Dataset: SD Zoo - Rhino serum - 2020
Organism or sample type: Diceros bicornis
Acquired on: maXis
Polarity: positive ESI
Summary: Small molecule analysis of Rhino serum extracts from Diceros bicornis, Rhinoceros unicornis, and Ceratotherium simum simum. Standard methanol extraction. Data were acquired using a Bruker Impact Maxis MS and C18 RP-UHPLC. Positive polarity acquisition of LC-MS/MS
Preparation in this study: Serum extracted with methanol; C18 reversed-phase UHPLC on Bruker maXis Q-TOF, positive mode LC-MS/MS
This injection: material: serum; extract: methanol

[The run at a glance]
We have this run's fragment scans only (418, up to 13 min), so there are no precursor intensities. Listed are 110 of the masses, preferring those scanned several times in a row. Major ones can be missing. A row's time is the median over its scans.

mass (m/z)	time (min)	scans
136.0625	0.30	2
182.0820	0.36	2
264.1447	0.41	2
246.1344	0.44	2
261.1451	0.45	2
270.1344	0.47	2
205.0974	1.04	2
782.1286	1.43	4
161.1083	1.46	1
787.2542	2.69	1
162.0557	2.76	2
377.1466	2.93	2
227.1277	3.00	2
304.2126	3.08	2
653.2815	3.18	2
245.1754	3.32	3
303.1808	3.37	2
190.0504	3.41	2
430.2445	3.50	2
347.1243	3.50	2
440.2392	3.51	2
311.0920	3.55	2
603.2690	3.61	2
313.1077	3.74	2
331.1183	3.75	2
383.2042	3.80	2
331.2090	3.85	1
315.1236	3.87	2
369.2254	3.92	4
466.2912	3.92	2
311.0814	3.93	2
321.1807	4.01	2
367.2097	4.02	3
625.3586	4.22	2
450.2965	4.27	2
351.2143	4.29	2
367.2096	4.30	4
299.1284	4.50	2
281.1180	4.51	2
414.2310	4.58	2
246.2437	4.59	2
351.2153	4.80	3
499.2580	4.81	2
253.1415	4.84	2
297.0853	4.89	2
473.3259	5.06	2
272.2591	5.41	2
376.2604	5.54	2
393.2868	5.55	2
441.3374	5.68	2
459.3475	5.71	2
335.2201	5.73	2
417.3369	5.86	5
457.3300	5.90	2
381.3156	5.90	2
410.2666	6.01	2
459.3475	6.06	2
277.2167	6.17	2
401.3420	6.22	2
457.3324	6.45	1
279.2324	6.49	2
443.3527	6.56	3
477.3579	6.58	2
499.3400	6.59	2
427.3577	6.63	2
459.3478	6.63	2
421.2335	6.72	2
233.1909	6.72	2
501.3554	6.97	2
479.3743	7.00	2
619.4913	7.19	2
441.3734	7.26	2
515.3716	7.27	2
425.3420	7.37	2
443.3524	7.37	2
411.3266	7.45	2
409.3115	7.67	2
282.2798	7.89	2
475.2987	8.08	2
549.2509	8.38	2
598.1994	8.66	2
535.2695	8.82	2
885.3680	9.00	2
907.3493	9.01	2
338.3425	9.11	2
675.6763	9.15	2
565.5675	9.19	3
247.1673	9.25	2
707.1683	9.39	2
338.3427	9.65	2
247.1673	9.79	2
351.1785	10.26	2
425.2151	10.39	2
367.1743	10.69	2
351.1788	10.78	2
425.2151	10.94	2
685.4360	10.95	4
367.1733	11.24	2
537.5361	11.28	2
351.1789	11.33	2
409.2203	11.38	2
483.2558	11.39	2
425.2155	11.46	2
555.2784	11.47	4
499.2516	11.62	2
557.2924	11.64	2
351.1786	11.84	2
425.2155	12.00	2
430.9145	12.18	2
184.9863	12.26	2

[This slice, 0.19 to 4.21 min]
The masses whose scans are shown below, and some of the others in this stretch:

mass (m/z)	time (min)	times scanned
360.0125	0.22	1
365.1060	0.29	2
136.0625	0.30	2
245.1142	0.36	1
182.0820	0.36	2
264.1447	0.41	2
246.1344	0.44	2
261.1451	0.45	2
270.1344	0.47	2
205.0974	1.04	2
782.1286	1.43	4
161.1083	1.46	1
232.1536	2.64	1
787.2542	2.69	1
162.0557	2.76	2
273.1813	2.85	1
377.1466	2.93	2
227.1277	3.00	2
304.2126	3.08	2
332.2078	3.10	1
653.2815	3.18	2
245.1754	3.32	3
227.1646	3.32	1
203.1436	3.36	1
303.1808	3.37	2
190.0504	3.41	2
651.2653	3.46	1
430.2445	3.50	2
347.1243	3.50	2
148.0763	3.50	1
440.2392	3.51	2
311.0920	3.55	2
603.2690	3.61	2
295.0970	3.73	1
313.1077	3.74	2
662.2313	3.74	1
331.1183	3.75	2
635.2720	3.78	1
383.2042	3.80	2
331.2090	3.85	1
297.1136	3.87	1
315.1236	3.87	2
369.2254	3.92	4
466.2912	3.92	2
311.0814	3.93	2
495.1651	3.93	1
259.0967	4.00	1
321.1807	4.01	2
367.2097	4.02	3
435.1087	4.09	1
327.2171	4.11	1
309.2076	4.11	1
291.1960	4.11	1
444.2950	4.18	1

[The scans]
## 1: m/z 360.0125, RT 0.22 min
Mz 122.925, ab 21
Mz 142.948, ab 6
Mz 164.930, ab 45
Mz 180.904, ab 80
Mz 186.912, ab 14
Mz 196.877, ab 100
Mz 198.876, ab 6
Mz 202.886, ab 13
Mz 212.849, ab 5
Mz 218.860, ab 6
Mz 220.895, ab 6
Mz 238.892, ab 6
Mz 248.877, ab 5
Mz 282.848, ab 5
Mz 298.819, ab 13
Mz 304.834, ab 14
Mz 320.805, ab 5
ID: Likely inorganic or metal-containing ion. Estimated probability 0.80.

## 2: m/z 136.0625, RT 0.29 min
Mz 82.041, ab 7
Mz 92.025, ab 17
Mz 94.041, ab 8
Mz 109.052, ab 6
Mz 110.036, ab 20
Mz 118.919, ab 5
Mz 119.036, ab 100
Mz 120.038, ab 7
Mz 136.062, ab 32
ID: Assigned product ions: 119.036 C5H3N4+, 94.041 C4H4N3+, 92.025 C4H2N3+, 82.041 C3H4N3+. C5H5N5, seen as [M+H]+. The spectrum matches Adenine, Nc1ncnc2[nH]cnc12 (MSI level 2).

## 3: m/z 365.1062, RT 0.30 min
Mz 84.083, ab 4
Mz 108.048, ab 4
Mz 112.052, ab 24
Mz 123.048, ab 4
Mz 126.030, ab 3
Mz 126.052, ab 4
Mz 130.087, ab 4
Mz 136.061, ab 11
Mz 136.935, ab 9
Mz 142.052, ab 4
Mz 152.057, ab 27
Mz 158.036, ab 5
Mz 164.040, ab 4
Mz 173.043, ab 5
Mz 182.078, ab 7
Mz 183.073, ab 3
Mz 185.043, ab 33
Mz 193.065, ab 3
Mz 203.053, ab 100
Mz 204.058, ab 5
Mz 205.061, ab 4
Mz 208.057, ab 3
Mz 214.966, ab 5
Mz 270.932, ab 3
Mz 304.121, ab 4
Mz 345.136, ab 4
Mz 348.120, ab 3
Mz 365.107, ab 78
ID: Fragments: 203.053 C6H12NaO6+, 185.043 C6H10NaO5+, 173.043 C5H10NaO5+. The ion is C12H22NaO11+. Estimated probability 0.99.

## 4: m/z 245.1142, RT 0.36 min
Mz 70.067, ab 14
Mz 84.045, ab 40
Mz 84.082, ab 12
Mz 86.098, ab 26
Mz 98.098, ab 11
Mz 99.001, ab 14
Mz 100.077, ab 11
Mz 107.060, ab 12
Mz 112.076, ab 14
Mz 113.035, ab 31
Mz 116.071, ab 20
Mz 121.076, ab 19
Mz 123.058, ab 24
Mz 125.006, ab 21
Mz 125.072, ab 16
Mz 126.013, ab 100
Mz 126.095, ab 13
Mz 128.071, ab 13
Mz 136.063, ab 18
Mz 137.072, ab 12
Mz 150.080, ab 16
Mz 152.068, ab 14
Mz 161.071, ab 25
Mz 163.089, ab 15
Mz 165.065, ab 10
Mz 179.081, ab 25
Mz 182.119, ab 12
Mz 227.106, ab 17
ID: Precursor loses H2O to 227.106, C5H7NO3 to 116.071. C10H17N2O5+; most likely C10H16N2O5 as [M+H]+. No structure assigned. This scan alone may not settle the call. Estimated probability 0.92.
Ranked candidates for C10H16N2O5 [M+H]+: OCC(O)Cc1cnc(C(O)C(O)CO)cn1: 13%; 1-[6-(2,3-dihydroxypropyl)pyrazin-2-yl]propane-1,2,3-triol, OCC(O)Cc1cncc(C(O)C(O)CO)n1: 9%; 1-[6-(3,3-dihydroxypropyl)pyrazin-2-yl]propane-1,2,3-triol, OCC(O)C(O)c1cncc(CCC(O)O)n1: 3%; none of these: 75%

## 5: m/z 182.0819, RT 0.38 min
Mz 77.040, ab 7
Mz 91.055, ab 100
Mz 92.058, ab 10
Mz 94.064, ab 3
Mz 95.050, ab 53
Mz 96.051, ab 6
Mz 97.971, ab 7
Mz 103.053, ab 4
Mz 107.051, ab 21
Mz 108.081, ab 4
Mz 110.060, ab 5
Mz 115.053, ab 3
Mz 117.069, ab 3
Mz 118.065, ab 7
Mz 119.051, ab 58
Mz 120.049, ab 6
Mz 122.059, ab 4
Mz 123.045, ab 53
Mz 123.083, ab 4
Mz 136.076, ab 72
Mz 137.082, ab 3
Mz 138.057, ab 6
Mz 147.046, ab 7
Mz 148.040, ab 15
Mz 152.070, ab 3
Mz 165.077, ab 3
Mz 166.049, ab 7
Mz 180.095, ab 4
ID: Assigned ions: 136.076 C8H10NO+, 91.055 C7H7+. Level 3: C9H11NO3 | [M+H]+ | Tyrosine or isomer | NC(Cc1ccc(O)cc1)C(=O)O

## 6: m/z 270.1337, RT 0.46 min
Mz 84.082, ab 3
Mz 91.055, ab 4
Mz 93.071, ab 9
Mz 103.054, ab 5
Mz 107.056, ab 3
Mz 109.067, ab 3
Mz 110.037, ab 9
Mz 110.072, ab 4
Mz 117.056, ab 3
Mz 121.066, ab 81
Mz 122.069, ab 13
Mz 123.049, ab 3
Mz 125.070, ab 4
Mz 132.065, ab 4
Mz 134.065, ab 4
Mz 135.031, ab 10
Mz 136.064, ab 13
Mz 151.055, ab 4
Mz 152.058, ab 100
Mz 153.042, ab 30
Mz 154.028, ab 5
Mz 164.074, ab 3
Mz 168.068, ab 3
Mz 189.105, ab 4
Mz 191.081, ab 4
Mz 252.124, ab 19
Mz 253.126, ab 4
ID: Precursor loses H2O to 252.124. By mass alone: 93.071 C7H9+. Formula: undetermined. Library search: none.

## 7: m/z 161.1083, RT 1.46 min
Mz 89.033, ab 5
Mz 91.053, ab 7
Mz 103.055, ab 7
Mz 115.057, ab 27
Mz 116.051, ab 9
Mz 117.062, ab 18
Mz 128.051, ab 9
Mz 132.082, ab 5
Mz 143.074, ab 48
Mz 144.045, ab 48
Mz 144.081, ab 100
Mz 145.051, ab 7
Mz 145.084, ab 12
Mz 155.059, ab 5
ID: Precursor loses NH3 to 144.081. Assigned product ions: 144.081 C10H10N+, 132.082 C9H10N+, 116.051 C8H6N+, 103.055 C8H7+. [M+H]+ of C10H12N2, probably Tryptamine, NCCc1c[nH]c2ccccc12. Estimated probability 0.79.
Ranked candidates for C10H12N2 [M+H]+: Tryptamine, NCCc1c[nH]c2ccccc12: 79%; none of these: 21%

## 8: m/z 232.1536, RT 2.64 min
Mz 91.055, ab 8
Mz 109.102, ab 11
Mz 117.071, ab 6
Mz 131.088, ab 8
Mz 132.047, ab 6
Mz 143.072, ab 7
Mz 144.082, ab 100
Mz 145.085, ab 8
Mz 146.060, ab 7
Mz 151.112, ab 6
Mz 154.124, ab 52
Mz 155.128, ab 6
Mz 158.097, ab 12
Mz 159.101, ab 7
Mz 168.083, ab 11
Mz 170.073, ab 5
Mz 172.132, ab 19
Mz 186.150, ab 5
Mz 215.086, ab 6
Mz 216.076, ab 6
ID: Ion formula probably C11H22NO4+. This scan alone may not settle the call. Estimated probability 0.89.

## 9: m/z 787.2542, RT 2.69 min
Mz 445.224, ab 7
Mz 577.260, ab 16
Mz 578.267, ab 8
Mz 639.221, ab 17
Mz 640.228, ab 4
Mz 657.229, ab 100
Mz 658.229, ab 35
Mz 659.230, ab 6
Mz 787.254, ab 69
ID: Ion formula probably C31H44N6O16P+.

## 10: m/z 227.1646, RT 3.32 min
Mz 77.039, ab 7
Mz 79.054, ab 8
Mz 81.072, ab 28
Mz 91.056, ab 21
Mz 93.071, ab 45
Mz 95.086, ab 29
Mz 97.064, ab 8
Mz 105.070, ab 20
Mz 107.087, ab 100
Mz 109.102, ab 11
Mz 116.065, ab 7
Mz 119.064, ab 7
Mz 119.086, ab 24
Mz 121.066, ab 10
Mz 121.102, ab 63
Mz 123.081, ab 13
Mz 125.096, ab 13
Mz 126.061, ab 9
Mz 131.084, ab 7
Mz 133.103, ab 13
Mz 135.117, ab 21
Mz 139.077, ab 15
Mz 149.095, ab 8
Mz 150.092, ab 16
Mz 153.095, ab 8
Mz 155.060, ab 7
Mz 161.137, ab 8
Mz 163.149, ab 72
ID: Precursor loses CH2O2 + H2O to 163.149. Assigned ions: 163.149 C12H19+, 121.102 C9H13+, 107.087 C8H11+. C13H23O3+; most likely C13H22O3 as [M+H]+. No structure assigned. Estimated probability 0.77.

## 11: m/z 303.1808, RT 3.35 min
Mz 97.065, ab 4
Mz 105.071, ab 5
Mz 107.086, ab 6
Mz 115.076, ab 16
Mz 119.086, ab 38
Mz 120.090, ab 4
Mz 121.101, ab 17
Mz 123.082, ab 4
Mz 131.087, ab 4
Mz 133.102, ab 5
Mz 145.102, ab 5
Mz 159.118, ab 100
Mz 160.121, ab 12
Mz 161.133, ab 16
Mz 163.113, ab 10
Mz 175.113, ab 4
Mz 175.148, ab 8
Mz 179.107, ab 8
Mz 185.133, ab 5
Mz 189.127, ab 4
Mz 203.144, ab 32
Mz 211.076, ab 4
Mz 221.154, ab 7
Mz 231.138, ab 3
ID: Fragments: 203.144 C14H19O+, 161.133 C12H17+, 159.118 C12H15+, 121.101 C9H13+, 119.086 C9H11+, 115.076 C6H11O2+. C15H27O6+; most likely C15H26O6 as [M+H]+. No structure assigned. Estimated probability 0.70.

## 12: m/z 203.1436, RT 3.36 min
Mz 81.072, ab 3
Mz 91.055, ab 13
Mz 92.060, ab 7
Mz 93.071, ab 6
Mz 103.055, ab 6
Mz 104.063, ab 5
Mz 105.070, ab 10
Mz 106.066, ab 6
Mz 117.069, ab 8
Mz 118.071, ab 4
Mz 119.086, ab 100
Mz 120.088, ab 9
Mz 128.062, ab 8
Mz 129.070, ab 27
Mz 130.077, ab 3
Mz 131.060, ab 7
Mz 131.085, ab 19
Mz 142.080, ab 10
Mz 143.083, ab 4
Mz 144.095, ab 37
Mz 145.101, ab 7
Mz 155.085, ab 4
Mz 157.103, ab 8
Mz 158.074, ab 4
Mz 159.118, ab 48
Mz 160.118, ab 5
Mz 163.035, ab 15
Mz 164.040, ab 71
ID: Ion formula probably C14H19O+. Another ion of the same compound would help confirm this. Estimated probability 0.52.

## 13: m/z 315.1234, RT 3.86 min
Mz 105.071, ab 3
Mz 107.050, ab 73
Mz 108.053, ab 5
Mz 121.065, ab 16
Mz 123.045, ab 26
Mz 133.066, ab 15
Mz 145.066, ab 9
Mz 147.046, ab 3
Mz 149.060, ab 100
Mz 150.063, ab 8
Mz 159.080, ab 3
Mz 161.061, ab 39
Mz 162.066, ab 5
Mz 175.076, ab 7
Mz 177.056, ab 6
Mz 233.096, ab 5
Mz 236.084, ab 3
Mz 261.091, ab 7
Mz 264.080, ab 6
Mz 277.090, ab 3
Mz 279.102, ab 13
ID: Precursor loses 2 H2O to 279.102. Assigned product ions: 161.061 C10H9O2+, 149.060 C9H9O2+, 123.045 C7H7O2+, 107.050 C7H7O+. C18H19O5+; most likely C18H18O5 as [M+H]+. No structure assigned. Estimated probability 0.96. Likely class: Furanoid lignans.
Ranked candidates for C18H18O5 [M+H]+: 4-Hydroxyenterolactone, O=C1OCC(Cc2cccc(O)c2)C1Cc1ccc(O)c(O)c1: 23%; 4'-Hydroxyenterolactone, O=C1OCC(Cc2ccc(O)c(O)c2)C1Cc1cccc(O)c1: 20%; 5-Hydroxyenterolactone, O=C1OCC(Cc2cccc(O)c2)C1Cc1cc(O)cc(O)c1: 6%; 2'-Hydroxyenterolactone, O=C1OCC(Cc2cccc(O)c2O)C1Cc1cccc(O)c1: 5%; none of these: 46%

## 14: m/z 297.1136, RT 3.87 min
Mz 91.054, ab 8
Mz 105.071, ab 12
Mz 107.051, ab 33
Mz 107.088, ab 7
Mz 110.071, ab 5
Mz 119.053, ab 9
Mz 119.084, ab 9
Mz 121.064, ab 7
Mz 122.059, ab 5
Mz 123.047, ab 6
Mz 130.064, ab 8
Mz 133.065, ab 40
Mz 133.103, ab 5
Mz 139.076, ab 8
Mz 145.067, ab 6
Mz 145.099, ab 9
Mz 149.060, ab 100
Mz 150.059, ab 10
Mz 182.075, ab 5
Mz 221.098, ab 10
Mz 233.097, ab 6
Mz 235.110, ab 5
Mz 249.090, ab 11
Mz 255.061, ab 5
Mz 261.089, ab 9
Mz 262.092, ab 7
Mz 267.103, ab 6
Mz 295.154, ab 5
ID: Elutes with scan 13, and the two masses fit one molecule, C18H18O5, as [M+H]+ there and [M+H-H2O]+ here. That would make the ion C18H17O4+.

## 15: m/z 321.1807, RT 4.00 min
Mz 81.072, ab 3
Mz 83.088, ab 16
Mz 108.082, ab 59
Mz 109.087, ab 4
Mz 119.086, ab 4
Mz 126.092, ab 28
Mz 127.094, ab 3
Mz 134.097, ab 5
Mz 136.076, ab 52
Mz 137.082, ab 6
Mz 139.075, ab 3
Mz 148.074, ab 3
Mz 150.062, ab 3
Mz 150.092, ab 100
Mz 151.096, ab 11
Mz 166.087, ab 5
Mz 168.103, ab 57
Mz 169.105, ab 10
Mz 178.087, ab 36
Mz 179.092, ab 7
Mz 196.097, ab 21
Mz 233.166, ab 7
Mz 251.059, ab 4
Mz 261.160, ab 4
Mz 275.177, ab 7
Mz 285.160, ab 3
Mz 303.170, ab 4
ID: Assigned product ions: 168.103 C9H14NO2+, 150.092 C9H12NO+, 136.076 C8H10NO+, 108.082 C7H10N+. C17H25N2O4+; most likely C17H24N2O4 as [M+H]+. No structure assigned. Estimated probability 0.90.

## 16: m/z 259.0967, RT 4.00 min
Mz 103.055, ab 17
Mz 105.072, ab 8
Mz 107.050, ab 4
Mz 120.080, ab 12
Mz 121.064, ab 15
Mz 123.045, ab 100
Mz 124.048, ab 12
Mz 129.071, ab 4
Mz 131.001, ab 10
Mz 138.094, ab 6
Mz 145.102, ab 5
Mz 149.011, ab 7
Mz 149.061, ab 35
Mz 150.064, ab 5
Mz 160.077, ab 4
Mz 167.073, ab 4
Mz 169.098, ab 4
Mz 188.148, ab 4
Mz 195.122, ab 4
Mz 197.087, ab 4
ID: By mass alone: 145.102 C11H13+, 103.055 C8H7+. Formula: undetermined. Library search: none.

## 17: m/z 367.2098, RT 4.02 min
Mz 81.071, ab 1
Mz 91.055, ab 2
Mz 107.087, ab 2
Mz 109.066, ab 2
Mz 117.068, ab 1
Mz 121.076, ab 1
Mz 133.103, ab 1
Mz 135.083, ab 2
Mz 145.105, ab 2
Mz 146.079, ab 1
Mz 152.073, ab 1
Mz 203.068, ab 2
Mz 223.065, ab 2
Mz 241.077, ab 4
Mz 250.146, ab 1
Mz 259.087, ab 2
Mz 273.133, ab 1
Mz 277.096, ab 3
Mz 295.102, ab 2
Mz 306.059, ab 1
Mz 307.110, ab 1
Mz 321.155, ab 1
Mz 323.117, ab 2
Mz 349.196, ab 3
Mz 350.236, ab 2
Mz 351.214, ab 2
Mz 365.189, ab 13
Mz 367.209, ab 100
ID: Ion formula probably C18H32NaO6+. This scan alone may not settle the call.

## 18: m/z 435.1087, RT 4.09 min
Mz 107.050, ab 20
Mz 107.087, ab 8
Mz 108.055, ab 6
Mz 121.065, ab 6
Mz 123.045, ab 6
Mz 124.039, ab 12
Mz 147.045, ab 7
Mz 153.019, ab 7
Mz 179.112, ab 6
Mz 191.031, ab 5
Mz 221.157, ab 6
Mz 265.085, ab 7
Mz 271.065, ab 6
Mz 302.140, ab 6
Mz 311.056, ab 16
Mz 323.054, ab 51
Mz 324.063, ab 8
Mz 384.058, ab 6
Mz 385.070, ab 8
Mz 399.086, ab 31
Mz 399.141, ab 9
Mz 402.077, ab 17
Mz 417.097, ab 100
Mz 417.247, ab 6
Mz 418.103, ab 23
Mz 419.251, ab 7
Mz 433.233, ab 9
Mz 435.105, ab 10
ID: Peaks explained: 417.097 C24H17O7+, 399.086 C24H15O6+. C24H19O8+; most likely C24H18O8 as [M+H]+. No structure assigned. Estimated probability 0.73.
Ranked candidates for C24H18O8 [M+H]+: Knipholone, COc1cc(O)c(-c2c(C)cc(O)c3c2C(=O)c2cccc(O)c2C3=O)c(O)c1C(C)=O: 40%; COc1c(C(C)=O)c(O)cc(O)c1-c1c(C)cc(O)c2c1C(=O)c1cccc(O)c1C2=O: 3%; COc1cc(O)c(C(C)=O)c(O)c1-c1c(C)cc(O)c2c1C(=O)c1cccc(O)c1C2=O: 3%; none of these: 54%

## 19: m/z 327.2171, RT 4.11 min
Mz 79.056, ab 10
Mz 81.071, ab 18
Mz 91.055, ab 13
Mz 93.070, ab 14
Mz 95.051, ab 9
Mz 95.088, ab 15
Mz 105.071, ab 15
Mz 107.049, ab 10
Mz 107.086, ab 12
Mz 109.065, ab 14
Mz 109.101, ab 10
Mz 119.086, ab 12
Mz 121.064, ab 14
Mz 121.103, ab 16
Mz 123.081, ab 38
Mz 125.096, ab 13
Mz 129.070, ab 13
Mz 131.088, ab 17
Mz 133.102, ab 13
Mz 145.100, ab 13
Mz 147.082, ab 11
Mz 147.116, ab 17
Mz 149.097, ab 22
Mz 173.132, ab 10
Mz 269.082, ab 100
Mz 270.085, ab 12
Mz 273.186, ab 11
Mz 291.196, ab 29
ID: Precursor loses 2 H2O to 291.196, 3 H2O to 273.186. Ion formula probably C18H31O5+. Estimated probability 0.78.

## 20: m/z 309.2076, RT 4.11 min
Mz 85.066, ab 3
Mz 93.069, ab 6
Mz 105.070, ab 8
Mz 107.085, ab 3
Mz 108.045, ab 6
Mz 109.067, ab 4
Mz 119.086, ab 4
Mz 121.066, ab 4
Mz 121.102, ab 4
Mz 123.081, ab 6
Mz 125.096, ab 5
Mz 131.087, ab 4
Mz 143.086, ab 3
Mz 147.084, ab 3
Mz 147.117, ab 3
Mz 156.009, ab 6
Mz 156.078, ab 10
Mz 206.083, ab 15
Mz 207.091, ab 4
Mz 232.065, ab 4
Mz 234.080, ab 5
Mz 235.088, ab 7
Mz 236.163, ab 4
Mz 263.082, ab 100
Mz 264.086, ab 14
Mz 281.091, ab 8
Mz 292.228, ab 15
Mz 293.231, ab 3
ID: Ion formula probably C18H29O4+. This scan alone may not settle the call. Some main peaks are unassigned, so the spectrum may be mixed.

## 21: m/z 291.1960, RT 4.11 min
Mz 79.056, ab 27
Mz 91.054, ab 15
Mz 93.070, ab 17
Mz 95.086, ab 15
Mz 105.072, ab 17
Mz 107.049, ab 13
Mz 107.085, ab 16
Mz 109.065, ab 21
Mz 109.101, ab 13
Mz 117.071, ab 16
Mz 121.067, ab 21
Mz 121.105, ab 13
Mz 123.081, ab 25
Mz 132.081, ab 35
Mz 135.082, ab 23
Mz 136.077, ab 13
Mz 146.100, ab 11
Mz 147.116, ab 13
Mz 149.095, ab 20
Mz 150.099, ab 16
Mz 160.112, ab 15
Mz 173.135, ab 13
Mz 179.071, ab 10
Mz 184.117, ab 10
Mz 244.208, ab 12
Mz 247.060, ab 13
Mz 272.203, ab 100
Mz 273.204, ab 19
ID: Ion formula probably C18H27O3+. This scan alone may not settle the call.

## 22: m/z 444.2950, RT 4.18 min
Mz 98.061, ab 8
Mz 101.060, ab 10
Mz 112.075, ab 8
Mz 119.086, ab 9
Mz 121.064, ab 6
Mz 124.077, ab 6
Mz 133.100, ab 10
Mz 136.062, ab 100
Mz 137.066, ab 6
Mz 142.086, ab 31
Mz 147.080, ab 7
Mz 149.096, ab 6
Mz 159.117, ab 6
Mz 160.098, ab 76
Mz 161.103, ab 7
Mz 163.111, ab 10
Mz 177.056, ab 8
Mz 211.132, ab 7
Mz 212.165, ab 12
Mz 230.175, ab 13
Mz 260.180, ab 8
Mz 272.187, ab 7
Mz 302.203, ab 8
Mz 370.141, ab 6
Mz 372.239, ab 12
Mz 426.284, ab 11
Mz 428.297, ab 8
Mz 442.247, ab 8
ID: By mass alone: 160.098 C7H14NO3+, 159.117 C12H15+, 119.086 C9H11+. Formula: undetermined. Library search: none.

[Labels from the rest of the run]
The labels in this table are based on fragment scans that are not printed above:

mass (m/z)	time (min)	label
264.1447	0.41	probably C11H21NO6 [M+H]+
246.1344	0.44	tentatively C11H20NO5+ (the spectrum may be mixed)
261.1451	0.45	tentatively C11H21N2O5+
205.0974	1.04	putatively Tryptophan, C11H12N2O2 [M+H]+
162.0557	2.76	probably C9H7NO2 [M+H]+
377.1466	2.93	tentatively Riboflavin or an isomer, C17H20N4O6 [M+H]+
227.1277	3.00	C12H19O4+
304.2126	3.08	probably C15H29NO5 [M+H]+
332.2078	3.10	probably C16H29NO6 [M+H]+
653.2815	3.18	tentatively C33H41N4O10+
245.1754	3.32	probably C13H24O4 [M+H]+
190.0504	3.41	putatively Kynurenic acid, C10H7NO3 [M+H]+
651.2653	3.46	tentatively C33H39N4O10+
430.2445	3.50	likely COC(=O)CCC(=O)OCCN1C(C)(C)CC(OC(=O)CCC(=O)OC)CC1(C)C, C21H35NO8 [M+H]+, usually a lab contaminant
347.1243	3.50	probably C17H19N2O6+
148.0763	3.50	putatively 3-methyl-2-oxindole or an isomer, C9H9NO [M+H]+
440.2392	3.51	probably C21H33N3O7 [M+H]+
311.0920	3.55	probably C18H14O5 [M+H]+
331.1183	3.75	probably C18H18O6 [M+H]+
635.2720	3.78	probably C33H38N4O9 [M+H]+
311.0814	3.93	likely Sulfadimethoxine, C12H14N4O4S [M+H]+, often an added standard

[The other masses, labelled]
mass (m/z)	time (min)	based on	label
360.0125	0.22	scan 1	probably an inorganic or metal-containing ion
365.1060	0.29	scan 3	C12H22NaO11+
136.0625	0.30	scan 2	putatively Adenine, C5H5N5 [M+H]+
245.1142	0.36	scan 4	probably C10H16N2O5 [M+H]+
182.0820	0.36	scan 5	tentatively Tyrosine or an isomer, C9H11NO3 [M+H]+
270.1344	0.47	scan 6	unknown
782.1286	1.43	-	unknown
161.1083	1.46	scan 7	likely Tryptamine, C10H12N2 [M+H]+
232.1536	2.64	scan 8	tentatively C11H22NO4+
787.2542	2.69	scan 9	tentatively C31H44N6O16P+
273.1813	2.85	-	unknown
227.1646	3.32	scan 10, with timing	probably [M+H-H2O]+ of the molecule that gives 245.1754 (C13H24O4)
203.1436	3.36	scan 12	tentatively C14H19O+
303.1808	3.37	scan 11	probably C15H26O6 [M+H]+
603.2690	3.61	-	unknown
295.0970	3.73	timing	probably [M+H-2H2O]+ of the molecule that gives 331.1183 (C18H18O6)
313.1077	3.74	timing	probably [M+H-H2O]+ of the molecule that gives 331.1183 (C18H18O6)
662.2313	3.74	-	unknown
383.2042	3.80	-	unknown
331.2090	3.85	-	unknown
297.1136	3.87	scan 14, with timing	probably [M+H-H2O]+ of the molecule that gives 315.1236 (C18H18O5)
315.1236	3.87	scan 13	probably C18H18O5 [M+H]+
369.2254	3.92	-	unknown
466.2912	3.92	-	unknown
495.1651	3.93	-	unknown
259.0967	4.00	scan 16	unknown
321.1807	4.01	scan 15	probably C17H24N2O4 [M+H]+
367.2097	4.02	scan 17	tentatively C18H32NaO6+
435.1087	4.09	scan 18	probably C24H18O8 [M+H]+
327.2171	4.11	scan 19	tentatively C18H31O5+
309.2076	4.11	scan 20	tentatively C18H29O4+ (the spectrum may be mixed)
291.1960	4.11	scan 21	tentatively C18H27O3+
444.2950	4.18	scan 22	unknown

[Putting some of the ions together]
- At 3.32 min, 2 masses probably come from one molecule, C13H24O4: 245.1754 [M+H]+ and 227.1646 [M+H-H2O]+.
- At 3.75 min, 3 masses probably come from one molecule, C18H18O6: 331.1183 [M+H]+, 313.1077 [M+H-H2O]+ and 295.0970 [M+H-2H2O]+.
- At 3.87 min, 2 masses probably come from one molecule, C18H18O5: 315.1236 [M+H]+ and 297.1136 [M+H-H2O]+.